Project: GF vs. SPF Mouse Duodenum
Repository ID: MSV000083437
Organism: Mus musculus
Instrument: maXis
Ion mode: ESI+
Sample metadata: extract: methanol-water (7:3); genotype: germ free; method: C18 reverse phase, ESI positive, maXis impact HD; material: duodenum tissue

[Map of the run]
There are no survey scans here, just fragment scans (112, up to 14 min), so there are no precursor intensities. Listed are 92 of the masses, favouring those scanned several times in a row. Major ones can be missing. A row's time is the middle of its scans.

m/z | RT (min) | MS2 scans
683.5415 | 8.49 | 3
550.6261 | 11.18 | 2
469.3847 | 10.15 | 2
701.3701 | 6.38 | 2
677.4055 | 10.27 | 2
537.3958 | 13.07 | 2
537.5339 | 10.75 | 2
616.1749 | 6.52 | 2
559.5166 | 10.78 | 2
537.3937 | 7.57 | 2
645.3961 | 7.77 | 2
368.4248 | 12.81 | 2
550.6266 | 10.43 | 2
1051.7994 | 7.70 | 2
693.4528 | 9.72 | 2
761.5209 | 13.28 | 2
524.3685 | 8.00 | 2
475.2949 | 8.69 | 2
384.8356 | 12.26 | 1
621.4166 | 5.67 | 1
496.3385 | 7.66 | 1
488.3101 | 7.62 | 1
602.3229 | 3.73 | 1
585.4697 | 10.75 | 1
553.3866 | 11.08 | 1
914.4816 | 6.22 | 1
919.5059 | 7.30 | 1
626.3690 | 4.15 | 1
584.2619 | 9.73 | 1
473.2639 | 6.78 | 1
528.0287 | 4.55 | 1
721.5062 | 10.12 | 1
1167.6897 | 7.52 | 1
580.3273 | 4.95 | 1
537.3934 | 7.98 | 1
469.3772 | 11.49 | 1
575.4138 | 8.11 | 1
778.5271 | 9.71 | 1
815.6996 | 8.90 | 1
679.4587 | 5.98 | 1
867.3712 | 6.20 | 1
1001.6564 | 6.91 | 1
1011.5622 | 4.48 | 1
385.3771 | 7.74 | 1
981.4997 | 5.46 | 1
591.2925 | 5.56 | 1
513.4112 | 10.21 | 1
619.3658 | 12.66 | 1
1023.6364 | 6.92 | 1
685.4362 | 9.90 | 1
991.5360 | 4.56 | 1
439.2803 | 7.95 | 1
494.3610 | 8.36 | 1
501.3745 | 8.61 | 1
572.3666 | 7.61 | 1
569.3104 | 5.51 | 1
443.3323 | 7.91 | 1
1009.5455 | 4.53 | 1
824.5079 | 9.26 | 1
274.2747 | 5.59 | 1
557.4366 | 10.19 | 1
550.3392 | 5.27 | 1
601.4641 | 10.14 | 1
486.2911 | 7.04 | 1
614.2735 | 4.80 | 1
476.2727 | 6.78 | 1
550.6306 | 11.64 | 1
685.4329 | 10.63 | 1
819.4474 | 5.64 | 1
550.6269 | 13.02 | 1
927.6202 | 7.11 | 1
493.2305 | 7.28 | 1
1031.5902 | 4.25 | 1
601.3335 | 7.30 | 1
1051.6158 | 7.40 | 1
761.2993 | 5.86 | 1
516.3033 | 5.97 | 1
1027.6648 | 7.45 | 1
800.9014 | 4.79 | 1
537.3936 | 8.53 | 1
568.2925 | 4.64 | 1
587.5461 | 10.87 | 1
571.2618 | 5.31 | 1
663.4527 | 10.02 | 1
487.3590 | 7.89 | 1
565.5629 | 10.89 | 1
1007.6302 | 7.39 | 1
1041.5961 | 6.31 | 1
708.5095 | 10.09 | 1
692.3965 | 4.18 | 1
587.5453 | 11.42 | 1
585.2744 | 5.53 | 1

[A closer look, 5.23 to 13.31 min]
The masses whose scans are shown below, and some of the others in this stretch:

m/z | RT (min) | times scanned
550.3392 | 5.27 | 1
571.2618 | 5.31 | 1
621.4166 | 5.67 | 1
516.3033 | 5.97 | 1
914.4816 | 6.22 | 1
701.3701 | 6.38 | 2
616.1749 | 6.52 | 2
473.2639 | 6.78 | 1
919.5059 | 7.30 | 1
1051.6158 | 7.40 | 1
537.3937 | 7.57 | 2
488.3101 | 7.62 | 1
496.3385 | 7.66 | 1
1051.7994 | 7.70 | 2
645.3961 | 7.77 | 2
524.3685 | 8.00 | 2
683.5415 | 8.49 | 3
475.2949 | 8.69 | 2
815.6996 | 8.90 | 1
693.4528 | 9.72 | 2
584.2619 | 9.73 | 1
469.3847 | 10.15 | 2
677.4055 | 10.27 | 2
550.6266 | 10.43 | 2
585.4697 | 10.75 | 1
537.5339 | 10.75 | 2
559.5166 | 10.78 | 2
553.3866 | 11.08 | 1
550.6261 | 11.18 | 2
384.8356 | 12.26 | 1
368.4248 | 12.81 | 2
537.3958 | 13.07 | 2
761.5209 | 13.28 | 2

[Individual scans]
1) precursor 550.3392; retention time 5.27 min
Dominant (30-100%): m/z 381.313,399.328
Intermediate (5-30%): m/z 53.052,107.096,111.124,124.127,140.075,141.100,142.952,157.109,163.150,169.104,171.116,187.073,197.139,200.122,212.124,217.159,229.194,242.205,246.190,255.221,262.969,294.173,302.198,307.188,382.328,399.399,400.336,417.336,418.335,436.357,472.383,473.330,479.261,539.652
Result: Ion formula probably C27H52NO8S+. Another ion of the same compound would help confirm this.

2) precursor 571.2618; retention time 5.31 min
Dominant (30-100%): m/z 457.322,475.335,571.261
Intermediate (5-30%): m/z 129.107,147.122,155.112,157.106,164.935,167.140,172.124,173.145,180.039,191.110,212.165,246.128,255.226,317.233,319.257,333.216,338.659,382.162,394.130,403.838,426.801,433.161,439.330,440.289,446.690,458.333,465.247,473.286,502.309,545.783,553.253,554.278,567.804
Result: Neutral losses: H2O to 553.253, H3PO4 to 473.286. Formula: undetermined. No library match.

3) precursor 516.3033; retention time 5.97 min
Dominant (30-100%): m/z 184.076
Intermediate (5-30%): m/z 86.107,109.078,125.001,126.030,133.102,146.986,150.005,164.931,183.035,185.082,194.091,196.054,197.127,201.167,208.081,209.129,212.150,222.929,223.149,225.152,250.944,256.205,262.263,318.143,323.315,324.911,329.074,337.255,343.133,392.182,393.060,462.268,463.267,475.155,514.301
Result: Small ions: 133.102 C10H13+. Formula: undetermined. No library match.

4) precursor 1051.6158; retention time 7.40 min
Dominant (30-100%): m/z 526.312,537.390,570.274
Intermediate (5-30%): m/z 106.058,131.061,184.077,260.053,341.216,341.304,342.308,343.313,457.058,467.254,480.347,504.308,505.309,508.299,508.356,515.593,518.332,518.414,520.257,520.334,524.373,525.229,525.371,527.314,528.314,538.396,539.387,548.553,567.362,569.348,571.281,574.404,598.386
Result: Ion formula probably C48H97N2O18P2+. Another ion of the same compound would help confirm this. Some main peaks are unassigned, so the spectrum may be mixed.

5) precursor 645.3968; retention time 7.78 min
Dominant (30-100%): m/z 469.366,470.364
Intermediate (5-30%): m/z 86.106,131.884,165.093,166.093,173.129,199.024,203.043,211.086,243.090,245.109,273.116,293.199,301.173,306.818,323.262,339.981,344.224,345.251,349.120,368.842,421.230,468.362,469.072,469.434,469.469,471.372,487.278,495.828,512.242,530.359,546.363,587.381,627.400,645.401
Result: Ion formula probably C35H58NaO9+. A better scan would help confirm this.
Peak formulas, by exact mass: m/z 645.401 C35H58NaO9+ precursor | m/z 469.366 C29H50NaO3+ | m/z 468.362 C31H48O3+• | m/z 199.024 C8H7O6+

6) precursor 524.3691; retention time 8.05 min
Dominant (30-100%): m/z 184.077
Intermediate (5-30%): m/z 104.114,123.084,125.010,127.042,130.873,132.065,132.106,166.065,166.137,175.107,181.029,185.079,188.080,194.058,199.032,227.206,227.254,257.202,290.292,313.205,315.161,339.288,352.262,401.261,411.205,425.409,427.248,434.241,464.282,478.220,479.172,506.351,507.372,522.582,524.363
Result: Composition C26H55NO7P+; not identified further. A better scan would help confirm this.

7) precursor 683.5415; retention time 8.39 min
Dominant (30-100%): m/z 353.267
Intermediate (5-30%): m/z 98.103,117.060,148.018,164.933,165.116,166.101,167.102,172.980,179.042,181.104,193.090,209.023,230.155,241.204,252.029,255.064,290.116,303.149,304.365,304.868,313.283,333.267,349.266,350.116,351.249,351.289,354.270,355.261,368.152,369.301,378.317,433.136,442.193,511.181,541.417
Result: Composition C38H76NaO8+; not identified further. A better scan would help confirm this.
Peak formulas, by exact mass: m/z 369.301 C22H41O4+ | m/z 353.267 C19H38NaO4+ | m/z 351.249 C19H36NaO4+

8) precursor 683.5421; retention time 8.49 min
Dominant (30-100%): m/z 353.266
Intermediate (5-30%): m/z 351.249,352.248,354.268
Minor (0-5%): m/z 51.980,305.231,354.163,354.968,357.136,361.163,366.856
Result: Composition C38H76NaO8+; not identified further. A better scan would help confirm this.
Peak formulas, by exact mass: m/z 353.266 C19H38NaO4+ | m/z 351.249 C19H36NaO4+ | m/z 305.231 C16H33O5+

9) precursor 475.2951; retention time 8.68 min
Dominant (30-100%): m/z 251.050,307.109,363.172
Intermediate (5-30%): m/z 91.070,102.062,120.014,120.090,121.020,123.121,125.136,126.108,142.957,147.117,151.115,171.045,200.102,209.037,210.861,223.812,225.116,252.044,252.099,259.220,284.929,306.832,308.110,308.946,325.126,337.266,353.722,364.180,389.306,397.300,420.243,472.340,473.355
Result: Ion formula probably C28H44O4P+. A better scan would help confirm this.

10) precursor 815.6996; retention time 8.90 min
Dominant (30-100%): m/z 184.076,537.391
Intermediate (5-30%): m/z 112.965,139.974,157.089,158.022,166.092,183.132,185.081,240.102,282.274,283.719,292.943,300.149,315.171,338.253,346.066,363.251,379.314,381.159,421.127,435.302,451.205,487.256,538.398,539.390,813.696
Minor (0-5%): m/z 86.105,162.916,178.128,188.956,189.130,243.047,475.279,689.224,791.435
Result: Likely the lipid SM 42:1;O2 (C47H95N2O6P, [M+H]+).
Peak formulas, by exact mass: m/z 184.076 C12H10NO+ | m/z 158.022 C2H9NO5P+ | m/z 139.974 CH3NO5P+

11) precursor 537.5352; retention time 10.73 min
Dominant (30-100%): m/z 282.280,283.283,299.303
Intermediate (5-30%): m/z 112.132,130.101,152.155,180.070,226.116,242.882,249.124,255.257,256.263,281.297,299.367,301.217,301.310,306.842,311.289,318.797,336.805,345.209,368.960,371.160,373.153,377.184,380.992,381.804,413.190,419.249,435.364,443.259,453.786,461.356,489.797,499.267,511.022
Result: Ion formula probably C34H69N2O2+.

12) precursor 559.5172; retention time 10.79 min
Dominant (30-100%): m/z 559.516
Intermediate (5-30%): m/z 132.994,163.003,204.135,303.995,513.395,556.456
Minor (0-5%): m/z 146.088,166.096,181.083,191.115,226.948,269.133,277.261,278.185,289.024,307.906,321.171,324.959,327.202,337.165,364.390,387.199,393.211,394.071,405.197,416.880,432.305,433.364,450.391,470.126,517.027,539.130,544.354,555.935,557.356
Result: Ion formula probably C34H68N2NaO2+. Another ion of the same compound would help confirm this.

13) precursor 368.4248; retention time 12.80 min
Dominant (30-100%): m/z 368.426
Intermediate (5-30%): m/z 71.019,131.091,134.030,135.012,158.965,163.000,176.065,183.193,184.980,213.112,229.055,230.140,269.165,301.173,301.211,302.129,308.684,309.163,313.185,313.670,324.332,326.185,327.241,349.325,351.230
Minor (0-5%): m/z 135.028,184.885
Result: Ion formula probably C25H54N+.

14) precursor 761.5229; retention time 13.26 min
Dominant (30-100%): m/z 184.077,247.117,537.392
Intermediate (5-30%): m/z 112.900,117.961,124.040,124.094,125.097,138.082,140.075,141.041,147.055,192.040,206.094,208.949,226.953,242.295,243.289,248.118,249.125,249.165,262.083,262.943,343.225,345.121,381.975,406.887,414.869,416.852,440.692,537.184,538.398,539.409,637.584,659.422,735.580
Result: Small ions: 125.097 C8H13O+, 124.040 C6H6NO2+. Formula: undetermined. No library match.

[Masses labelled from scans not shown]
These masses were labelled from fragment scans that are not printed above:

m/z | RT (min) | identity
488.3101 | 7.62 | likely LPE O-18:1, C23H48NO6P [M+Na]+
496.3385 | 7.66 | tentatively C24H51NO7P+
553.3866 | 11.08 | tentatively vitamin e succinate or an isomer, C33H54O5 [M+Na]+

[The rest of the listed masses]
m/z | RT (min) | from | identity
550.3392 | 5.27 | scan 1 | tentatively C27H52NO8S+
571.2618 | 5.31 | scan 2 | unlabelled
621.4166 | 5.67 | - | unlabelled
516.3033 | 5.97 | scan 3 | unlabelled
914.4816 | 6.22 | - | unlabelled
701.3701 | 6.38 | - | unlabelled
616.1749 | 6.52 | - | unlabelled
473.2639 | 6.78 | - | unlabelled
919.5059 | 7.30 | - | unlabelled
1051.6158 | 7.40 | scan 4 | tentatively C48H97N2O18P2+ (the spectrum may be mixed)
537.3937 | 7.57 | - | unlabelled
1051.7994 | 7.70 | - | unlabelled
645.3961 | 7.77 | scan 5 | tentatively C35H58NaO9+
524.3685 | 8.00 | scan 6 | probably C26H55NO7P+
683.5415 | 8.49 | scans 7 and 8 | probably C38H76NaO8+
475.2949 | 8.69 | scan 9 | tentatively C28H44O4P+
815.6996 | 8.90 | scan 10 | likely SM 42:1;O2, C47H95N2O6P [M+H]+
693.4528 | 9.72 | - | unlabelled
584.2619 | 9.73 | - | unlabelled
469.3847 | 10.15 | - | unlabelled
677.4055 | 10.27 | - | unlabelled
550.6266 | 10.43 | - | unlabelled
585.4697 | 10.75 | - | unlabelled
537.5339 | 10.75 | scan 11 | tentatively C34H69N2O2+
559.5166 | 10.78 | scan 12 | tentatively C34H68N2NaO2+
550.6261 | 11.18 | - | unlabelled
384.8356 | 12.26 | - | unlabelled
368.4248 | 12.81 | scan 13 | tentatively C25H54N+
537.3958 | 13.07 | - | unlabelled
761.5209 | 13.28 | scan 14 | unlabelled